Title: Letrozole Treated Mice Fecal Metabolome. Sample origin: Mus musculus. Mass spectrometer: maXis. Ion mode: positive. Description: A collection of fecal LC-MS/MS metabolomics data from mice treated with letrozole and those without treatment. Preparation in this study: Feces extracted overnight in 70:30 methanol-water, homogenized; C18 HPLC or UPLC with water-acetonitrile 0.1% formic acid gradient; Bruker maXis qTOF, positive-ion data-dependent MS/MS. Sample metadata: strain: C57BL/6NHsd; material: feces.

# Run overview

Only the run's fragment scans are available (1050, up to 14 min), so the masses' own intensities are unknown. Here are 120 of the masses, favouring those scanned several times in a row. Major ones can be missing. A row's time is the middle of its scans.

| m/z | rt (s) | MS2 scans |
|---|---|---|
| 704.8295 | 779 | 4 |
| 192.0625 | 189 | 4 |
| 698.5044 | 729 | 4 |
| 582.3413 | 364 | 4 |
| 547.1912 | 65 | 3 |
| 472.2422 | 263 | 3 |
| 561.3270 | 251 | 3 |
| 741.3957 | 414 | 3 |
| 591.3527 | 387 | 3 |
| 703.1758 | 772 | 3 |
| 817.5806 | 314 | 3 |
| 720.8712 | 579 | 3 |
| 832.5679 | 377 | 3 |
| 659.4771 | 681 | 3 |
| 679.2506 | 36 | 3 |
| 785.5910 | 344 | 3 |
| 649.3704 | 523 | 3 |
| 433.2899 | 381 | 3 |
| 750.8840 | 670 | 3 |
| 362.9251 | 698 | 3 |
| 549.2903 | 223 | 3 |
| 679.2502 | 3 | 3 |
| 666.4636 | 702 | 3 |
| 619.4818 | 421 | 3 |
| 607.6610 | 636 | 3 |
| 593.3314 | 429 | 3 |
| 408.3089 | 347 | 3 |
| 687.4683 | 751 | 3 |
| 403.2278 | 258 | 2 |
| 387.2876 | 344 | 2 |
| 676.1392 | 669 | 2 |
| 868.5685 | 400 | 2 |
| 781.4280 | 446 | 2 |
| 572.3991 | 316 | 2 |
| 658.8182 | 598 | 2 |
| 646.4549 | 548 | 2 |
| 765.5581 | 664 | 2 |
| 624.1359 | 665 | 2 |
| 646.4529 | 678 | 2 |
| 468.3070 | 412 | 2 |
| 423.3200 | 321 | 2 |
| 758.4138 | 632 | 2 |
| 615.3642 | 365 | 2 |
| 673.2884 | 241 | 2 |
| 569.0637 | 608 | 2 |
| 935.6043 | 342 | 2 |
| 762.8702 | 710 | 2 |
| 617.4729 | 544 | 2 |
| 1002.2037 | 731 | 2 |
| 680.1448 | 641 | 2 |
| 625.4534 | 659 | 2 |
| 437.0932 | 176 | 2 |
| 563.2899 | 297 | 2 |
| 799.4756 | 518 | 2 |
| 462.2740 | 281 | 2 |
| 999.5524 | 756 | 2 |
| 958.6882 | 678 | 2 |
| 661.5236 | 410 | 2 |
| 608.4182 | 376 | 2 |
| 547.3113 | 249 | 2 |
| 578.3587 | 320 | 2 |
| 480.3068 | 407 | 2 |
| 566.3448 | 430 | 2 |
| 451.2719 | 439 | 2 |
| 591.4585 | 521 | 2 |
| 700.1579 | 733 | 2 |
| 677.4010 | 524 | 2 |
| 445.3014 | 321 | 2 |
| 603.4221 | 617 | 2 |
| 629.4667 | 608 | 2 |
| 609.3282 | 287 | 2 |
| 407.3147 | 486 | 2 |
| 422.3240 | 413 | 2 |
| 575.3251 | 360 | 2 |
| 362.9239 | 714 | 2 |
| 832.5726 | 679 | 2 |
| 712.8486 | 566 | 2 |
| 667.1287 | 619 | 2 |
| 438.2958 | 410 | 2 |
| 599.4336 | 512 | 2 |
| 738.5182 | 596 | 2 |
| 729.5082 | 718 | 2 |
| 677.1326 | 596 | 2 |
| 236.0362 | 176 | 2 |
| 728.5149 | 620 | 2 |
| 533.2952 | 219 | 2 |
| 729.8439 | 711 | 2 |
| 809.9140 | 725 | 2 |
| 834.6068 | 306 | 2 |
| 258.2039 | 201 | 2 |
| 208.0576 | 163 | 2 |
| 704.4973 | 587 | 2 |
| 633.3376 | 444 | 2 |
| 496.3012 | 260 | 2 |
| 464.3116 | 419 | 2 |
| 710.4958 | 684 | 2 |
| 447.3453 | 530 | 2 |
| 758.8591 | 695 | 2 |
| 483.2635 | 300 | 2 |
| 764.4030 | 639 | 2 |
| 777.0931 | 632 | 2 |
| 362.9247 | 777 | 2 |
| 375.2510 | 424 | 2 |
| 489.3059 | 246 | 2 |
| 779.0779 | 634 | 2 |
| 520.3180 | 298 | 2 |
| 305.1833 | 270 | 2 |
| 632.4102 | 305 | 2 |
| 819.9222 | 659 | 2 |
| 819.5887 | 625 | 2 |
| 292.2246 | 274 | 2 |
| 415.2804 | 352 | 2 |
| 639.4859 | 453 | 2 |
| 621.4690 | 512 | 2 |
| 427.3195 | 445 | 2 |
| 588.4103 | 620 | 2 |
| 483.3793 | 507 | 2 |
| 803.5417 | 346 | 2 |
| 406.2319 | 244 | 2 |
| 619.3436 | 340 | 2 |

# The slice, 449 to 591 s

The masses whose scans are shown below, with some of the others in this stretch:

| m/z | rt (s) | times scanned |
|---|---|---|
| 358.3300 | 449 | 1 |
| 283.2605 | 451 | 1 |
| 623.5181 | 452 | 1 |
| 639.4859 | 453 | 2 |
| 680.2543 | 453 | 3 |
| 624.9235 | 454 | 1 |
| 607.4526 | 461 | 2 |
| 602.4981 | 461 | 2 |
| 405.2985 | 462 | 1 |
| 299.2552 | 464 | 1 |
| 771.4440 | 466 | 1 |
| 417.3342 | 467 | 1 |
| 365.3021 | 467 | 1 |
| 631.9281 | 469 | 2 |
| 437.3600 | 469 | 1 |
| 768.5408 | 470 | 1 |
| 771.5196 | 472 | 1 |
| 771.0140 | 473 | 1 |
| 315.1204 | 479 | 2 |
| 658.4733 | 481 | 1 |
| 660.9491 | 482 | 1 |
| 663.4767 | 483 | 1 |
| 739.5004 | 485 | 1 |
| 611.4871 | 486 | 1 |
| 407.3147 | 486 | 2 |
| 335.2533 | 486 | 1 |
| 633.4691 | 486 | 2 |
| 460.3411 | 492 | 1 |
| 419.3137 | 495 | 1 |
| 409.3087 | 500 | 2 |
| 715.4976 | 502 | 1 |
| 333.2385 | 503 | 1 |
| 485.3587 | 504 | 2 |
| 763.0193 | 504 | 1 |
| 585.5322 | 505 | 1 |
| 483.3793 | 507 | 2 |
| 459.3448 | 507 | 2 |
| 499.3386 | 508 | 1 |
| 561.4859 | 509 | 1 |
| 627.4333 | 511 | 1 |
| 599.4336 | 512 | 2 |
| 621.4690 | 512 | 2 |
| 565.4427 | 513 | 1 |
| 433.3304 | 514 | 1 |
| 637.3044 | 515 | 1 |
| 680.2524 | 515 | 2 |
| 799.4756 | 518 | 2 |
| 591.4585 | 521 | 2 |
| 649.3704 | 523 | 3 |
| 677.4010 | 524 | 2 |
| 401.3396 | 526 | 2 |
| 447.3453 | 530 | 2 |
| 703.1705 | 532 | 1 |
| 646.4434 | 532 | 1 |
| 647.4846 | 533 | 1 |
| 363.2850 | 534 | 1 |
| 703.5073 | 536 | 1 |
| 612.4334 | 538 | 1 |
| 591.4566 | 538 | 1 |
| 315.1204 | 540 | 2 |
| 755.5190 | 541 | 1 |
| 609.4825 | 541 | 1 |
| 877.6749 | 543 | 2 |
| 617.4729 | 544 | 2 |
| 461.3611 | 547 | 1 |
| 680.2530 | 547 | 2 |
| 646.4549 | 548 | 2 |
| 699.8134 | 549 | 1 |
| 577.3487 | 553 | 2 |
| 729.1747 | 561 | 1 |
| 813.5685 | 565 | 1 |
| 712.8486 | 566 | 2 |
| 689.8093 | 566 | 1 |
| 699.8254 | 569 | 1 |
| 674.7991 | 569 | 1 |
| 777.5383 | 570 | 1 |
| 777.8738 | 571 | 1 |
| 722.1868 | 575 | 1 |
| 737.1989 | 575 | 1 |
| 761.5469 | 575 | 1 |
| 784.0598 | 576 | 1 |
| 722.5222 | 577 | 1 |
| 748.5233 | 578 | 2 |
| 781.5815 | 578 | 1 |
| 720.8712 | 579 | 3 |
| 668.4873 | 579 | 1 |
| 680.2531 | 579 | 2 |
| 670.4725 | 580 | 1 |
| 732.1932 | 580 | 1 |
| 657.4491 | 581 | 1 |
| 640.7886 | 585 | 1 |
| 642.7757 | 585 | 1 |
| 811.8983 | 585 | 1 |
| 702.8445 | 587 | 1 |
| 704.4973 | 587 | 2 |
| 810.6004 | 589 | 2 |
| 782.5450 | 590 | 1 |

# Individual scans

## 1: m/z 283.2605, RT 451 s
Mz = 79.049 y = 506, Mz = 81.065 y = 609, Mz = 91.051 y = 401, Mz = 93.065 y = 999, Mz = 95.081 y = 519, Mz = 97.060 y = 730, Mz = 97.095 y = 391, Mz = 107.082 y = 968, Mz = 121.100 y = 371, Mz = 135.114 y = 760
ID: Unknown.

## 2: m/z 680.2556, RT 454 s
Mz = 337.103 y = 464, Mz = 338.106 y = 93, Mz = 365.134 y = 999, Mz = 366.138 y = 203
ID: Formula candidates: C32H42NO15+, score 0.19.

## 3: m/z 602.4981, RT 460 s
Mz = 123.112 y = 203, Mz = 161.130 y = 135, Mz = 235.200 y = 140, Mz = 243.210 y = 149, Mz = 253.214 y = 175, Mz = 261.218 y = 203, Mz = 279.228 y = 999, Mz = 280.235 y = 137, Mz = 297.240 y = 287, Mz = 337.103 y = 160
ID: Best ion formula, uncertain: C34H68NO7+.
Fragment ions:
- 161.130 = C12H17+
- 243.210 = C18H27+
- 253.214 = C16H29O2+
- 261.218 = C18H29O+
- 279.228 = C18H31O2+
- 297.240 = C18H33O3+

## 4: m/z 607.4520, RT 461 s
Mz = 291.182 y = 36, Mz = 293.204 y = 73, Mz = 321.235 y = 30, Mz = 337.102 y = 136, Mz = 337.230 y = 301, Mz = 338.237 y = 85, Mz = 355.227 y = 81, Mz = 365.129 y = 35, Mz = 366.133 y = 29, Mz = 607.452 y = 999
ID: Best ion formula, uncertain: C34H64NaO7+. Estimated probability 0.77.
Fragment ions:
- 293.204 = C16H30NaO3+
- 321.235 = C18H34NaO3+
- 337.230 = C18H34NaO4+
- 607.452 = C34H64NaO7+ precursor

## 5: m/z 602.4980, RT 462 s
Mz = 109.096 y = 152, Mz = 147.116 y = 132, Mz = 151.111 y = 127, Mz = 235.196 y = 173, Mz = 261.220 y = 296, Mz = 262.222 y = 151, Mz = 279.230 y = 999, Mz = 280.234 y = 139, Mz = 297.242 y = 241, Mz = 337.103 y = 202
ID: Best ion formula, uncertain: C34H68NO7+. Estimated probability 0.80.
Fragment ions:
- 147.116 = C11H15+
- 261.220 = C18H29O+
- 279.230 = C18H31O2+
- 297.242 = C21H31N+•

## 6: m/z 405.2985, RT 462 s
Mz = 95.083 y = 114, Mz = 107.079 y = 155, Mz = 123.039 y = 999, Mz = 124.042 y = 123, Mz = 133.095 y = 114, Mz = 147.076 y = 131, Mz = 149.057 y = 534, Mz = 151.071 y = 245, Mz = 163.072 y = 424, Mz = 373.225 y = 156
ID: Best ion formula, uncertain: C25H41O4+. Much of the strong signal is not assigned to this ion.

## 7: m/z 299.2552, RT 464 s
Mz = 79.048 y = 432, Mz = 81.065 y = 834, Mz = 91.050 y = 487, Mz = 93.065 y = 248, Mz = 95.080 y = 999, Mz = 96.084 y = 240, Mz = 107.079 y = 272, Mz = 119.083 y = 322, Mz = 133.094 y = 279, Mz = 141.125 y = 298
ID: Unassigned.

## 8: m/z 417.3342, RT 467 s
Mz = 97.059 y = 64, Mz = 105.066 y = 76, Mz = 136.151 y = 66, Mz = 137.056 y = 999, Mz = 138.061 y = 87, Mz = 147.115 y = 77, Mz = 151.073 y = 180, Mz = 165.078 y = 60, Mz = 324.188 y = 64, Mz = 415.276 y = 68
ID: Best ion formula, uncertain: C27H45O3+. Much of the strong signal is not assigned to this ion.

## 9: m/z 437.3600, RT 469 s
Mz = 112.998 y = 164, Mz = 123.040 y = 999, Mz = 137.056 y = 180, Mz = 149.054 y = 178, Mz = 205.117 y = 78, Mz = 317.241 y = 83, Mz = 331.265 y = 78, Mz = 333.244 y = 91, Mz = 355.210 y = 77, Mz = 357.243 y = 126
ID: Best ion formula, uncertain: C27H49O4+. Much of the strong signal is not assigned to this ion.

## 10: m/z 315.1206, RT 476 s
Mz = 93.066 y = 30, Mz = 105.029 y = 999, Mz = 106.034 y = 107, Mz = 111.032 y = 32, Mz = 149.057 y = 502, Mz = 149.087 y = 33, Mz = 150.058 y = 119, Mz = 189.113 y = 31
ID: The ion is C18H19O5+. This scan alone may not settle the call. Much of the strong signal is not assigned to this ion.

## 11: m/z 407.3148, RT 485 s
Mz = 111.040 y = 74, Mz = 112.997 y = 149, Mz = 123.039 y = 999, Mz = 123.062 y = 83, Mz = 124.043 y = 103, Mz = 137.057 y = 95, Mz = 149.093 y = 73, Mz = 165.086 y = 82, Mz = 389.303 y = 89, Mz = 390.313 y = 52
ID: Ion C25H43O4+, likely [M+H]+ of C25H42O4; structure open. Much of the strong signal is not assigned to this ion.

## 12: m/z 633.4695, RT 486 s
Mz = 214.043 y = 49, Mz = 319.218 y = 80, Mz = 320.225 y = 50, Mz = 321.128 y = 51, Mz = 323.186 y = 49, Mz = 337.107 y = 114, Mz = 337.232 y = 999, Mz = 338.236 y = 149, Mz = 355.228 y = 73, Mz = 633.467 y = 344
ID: Best ion formula, uncertain: C36H66NaO7+. This scan alone may not settle the call. Estimated probability 0.69.

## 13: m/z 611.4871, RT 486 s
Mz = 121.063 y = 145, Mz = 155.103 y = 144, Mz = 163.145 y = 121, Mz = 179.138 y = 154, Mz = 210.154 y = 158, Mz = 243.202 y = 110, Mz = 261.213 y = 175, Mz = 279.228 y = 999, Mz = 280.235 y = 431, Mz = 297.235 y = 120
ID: Best ion formula, uncertain: C36H67O7+. This scan alone may not settle the call. Estimated probability 0.79.
Fragment ions:
- 121.063 = C8H9O+
- 163.145 = C12H19+
- 279.228 = C18H31O2+

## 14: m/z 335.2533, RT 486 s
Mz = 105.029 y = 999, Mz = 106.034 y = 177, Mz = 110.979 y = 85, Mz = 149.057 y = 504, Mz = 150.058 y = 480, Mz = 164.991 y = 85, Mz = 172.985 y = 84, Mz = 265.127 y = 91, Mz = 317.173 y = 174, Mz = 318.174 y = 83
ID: Best ion formula, uncertain: C19H36NaO3+. This ion alone may not settle the call.

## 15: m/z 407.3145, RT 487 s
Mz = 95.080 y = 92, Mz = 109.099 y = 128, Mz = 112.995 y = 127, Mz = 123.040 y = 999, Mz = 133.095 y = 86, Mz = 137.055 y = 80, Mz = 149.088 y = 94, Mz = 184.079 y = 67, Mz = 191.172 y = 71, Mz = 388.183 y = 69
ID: Best ion formula, uncertain: C25H43O4+. Much of the strong signal is not assigned to this ion.

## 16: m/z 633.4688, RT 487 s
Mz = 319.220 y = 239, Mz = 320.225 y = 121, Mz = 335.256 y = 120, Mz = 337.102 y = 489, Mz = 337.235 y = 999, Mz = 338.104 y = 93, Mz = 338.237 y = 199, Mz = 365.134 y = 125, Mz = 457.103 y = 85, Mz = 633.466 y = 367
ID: Best ion formula, uncertain: C36H66NaO7+. This scan alone may not settle the call. Estimated probability 0.69.
Fragment ions:
- 319.220 = C18H32NaO3+
- 335.256 = C21H35O3+
- 337.235 = C20H33O4+
- 633.466 = C36H66NaO7+ precursor

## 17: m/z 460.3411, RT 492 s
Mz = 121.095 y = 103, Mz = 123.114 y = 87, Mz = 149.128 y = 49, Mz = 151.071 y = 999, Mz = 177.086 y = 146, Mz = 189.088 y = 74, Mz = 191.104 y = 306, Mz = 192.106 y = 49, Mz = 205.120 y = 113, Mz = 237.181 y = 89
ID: Ion C28H46NO4+, likely [M+NH4]+ of C28H42O4; structure open. Much of the strong signal is not assigned to this ion.

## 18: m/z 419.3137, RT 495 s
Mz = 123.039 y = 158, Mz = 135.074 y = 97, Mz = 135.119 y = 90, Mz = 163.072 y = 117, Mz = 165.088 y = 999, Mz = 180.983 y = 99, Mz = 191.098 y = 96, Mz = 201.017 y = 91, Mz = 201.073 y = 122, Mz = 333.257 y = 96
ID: Best ion formula, uncertain: C26H43O4+. Estimated probability 0.62.
Structure candidates for C26H42O4 [M+H]+, most likely first:
- 11'-Carboxy-alpha-chromanol, Cc1c(C)c2c(c(C)c1O)CCC(C)(CCCC(C)CCCC(C)CCC(=O)O)O2, p=10%
- not listed, p=90%
Fragment ions:
- 165.088 = C10H13O2+

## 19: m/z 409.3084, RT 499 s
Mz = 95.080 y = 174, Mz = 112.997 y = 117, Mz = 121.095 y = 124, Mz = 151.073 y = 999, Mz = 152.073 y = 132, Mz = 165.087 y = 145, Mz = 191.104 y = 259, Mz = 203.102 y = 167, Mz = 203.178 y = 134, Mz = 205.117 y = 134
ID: Best ion formula, uncertain: C28H41O2+. Estimated probability 0.73.
Fragment ions:
- 151.073 = C9H11O2+
- 191.104 = C12H15O2+
- 203.178 = C15H23+

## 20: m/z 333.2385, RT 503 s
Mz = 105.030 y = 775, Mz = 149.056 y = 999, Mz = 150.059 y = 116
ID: Formula candidates: C19H34NaO3+, score 0.09.

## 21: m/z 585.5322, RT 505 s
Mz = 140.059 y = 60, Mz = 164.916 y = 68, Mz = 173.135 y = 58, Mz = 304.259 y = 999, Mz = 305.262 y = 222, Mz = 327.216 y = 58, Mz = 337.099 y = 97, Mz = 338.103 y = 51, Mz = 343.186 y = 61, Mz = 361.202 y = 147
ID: Formula candidates: C38H69N2O2+, score 0.11.

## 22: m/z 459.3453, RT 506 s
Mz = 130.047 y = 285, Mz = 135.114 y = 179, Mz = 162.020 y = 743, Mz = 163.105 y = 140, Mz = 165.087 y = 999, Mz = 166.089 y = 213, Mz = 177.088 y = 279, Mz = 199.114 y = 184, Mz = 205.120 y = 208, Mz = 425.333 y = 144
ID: The ion is C29H47O4+. Much of the strong signal is not assigned to this ion.

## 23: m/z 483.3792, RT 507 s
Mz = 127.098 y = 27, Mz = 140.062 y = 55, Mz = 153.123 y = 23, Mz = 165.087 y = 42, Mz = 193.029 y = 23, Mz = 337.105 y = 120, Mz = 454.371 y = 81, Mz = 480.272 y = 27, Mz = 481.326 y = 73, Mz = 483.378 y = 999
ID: Best ion formula, uncertain: C30H52NaO3+. This scan alone may not settle the call.

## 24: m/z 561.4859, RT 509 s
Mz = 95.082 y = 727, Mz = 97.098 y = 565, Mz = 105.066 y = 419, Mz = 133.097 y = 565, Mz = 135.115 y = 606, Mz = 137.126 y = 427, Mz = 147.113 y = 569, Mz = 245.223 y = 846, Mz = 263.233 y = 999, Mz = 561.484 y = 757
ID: The ion is C36H65O4+. This scan alone may not settle the call. Much of the strong signal is not assigned to this ion.

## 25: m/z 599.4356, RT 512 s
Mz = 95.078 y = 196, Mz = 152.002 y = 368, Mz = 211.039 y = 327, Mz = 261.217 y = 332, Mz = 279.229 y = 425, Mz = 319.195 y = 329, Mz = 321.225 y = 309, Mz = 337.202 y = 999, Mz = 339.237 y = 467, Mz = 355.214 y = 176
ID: No confident match or formula.

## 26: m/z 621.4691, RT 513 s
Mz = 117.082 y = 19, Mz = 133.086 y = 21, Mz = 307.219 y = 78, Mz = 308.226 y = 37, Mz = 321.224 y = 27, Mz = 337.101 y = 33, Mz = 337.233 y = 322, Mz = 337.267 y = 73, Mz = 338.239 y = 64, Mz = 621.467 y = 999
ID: Best ion formula, uncertain: C35H66NaO7+. Estimated probability 0.57.
Fragment ions:
- 321.224 = C16H33O6+
- 337.267 = C19H38NaO3+
- 621.467 = C35H66NaO7+ precursor

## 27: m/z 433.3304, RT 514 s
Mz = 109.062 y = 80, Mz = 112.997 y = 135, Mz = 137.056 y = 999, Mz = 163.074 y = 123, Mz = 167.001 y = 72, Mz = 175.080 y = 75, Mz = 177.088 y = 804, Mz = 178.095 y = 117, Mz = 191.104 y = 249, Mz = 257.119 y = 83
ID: Best ion formula, uncertain: C27H45O4+. This scan alone may not settle the call. Much of the strong signal is not assigned to this ion.

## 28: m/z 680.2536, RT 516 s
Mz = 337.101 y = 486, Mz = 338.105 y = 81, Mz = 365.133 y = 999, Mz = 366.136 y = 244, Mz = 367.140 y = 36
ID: Formula candidates: C32H42NO15+, score 0.37.

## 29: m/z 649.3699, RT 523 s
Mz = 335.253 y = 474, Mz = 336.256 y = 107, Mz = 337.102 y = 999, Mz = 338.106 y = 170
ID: Formula candidates: C32H58O11P+, score 0.10.

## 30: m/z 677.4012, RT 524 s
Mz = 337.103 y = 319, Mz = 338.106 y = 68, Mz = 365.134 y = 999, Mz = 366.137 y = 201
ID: Formula candidates: C41H57O8+, score 0.17.

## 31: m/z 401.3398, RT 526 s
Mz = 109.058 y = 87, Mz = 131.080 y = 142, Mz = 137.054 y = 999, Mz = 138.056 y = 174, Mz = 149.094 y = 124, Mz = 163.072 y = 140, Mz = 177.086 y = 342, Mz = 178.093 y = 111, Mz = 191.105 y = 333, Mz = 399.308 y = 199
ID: Best ion formula, uncertain: C27H45O2+. The call may need more than this one scan. Much of the strong signal is not assigned to this ion.

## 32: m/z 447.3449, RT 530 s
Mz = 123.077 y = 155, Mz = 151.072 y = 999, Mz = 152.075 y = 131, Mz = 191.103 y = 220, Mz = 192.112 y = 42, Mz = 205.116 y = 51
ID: The ion is C28H47O4+. This scan alone may not settle the call. Much of the strong signal is not assigned to this ion.

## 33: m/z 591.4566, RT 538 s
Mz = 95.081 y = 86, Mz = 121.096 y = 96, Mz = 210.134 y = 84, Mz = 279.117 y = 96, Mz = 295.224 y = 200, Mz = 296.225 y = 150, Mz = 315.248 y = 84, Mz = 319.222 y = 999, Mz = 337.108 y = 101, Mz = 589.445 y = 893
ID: Not annotated.

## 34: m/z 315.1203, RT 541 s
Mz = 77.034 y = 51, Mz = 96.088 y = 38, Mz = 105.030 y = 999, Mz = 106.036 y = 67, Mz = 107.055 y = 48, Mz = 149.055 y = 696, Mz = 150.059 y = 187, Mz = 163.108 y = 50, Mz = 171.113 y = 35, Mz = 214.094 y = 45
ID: Best ion formula, uncertain: C18H19O5+. This scan alone may not settle the call. Much of the strong signal is not assigned to this ion.

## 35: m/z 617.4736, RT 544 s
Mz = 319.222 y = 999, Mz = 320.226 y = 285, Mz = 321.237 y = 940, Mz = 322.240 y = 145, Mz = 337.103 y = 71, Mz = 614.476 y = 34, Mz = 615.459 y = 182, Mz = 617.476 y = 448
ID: Ion C36H66NaO6+, likely [M+Na]+ of C36H66O6; structure open. Estimated probability 0.75.

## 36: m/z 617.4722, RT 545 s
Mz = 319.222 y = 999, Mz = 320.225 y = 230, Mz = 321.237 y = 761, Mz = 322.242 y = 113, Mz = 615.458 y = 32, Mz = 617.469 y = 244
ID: Ion C36H66NaO6+, likely [M+Na]+ of C36H66O6; structure open. Estimated probability 0.77.

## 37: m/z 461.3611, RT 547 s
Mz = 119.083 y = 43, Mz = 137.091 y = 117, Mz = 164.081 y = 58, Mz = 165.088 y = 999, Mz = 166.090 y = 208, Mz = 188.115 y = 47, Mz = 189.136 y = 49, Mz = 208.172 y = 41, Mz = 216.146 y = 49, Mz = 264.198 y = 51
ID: Best ion formula, uncertain: C29H49O4+. The call may need more than this one scan. Estimated probability 0.62.
Structure candidates for C29H48O4 [M+H]+, most likely first:
- 13'-carboxy-alpha-tocopherol, Cc1c(C)c2c(c(C)c1O)CCC(C)(CCCC(C)CCCC(C)CCCC(C)C(=O)O)O2, p=14%
- not listed, p=86%
Fragment ions:
- 165.088 = C10H13O2+

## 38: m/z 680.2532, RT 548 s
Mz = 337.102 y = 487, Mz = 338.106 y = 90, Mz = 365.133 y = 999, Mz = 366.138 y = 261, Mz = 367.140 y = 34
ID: Formula candidates: C32H42NO15+, score 0.44.

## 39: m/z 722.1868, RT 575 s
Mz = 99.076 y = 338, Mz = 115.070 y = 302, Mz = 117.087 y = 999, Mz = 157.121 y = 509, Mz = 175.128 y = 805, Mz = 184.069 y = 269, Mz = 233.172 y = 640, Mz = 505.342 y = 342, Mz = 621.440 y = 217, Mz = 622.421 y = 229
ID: By mass alone: 157.121 C9H17O2+.

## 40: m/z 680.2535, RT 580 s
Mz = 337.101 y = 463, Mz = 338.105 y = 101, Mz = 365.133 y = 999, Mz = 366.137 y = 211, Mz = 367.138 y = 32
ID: Formula candidates: C32H42NO15+, score 0.32.

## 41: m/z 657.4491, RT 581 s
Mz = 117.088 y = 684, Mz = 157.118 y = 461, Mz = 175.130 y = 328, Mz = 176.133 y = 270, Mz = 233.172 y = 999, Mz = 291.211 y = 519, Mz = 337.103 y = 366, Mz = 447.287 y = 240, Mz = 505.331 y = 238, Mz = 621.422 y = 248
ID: Mass differences fit 2 H2O to 621.422.

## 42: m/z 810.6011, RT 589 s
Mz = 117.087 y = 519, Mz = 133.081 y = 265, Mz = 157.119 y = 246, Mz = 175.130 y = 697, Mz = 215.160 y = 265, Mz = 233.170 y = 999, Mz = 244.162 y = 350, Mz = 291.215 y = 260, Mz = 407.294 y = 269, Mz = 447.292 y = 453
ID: Best ion formula, uncertain: C46H85NO8P+. This scan alone may not settle the call.

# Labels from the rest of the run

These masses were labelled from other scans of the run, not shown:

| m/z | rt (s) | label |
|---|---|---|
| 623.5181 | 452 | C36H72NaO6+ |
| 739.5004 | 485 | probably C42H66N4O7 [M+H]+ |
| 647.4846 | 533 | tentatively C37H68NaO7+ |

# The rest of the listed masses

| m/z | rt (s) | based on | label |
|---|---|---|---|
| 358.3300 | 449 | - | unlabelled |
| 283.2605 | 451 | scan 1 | unlabelled |
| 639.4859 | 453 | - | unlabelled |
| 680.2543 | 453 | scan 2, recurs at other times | unlabelled (perhaps background, or a peak's tail) |
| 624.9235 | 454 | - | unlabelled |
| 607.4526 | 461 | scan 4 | tentatively C34H64NaO7+ |
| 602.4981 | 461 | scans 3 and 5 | tentatively C34H68NO7+ |
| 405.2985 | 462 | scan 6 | tentatively C25H41O4+ (the spectrum may be mixed) |
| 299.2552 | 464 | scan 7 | unlabelled |
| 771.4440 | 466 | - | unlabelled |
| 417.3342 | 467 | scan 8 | tentatively C27H45O3+ (the spectrum may be mixed) |
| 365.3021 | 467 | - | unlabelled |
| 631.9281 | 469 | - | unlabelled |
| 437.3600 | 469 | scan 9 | tentatively C27H49O4+ (the spectrum may be mixed) |
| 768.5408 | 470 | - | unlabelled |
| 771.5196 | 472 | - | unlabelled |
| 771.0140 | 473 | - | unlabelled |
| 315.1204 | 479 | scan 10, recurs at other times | probably C18H19O5+ (the spectrum may be mixed) (perhaps background, or a peak's tail) |
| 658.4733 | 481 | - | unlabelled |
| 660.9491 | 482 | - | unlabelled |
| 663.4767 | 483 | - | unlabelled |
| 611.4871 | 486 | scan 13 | tentatively C36H67O7+ |
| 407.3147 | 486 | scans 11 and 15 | probably C25H42O4 [M+H]+ (the spectrum may be mixed) |
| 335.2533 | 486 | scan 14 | tentatively C19H36NaO3+ |
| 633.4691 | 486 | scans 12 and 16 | tentatively C36H66NaO7+ |
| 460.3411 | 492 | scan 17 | probably C28H42O4 [M+NH4]+ (the spectrum may be mixed) |
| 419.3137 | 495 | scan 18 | tentatively C26H43O4+ |
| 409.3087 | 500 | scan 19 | tentatively C28H41O2+ |
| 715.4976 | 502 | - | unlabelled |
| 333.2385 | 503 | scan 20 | unlabelled |
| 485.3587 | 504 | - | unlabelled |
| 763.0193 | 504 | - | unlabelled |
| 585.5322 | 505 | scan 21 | unlabelled |
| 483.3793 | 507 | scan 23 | tentatively C30H52NaO3+ |
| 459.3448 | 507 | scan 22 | probably C29H47O4+ (the spectrum may be mixed) |
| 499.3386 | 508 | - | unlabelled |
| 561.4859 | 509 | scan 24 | probably C36H65O4+ (the spectrum may be mixed) |
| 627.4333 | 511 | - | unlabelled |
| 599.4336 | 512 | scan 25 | unlabelled |
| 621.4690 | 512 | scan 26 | tentatively C35H66NaO7+ |
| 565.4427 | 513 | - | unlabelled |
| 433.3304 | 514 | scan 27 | tentatively C27H45O4+ (the spectrum may be mixed) |
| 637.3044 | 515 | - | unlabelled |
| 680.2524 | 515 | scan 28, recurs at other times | unlabelled (perhaps background, or a peak's tail) |
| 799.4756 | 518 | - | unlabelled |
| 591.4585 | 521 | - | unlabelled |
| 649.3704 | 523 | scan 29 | unlabelled |
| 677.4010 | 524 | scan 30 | unlabelled |
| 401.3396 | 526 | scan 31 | tentatively C27H45O2+ (the spectrum may be mixed) |
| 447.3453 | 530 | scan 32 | probably C28H47O4+ (the spectrum may be mixed) |
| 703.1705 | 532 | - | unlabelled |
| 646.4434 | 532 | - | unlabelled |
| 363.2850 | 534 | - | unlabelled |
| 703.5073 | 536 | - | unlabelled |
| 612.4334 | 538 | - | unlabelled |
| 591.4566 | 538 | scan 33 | unlabelled |
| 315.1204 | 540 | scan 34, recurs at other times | tentatively C18H19O5+ (the spectrum may be mixed) (perhaps background, or a peak's tail) |
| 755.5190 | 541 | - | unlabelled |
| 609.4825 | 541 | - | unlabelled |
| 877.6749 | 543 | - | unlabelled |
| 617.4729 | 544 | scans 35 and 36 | probably C36H66O6 [M+Na]+ |
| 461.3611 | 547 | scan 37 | tentatively C29H49O4+ |
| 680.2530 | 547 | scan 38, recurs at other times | unlabelled (perhaps background, or a peak's tail) |
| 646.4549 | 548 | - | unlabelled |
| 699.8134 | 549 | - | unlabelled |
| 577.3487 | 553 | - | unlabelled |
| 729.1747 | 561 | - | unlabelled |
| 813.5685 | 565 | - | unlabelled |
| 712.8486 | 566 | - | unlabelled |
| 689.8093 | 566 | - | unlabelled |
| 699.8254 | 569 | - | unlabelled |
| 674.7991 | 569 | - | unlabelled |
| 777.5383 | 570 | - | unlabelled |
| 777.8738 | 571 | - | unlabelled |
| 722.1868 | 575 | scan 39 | unlabelled |
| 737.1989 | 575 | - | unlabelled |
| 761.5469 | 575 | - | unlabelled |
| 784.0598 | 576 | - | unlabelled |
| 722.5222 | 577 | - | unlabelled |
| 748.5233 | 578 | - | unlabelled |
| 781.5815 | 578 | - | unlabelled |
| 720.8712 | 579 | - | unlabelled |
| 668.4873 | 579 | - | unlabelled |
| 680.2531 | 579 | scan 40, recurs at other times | unlabelled (perhaps background, or a peak's tail) |
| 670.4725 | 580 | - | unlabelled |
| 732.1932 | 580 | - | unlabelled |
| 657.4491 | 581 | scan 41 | unlabelled |
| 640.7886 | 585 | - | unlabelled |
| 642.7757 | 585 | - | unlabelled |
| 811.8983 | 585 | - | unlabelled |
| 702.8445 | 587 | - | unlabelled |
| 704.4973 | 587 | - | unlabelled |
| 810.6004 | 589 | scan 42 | tentatively C46H85NO8P+ |
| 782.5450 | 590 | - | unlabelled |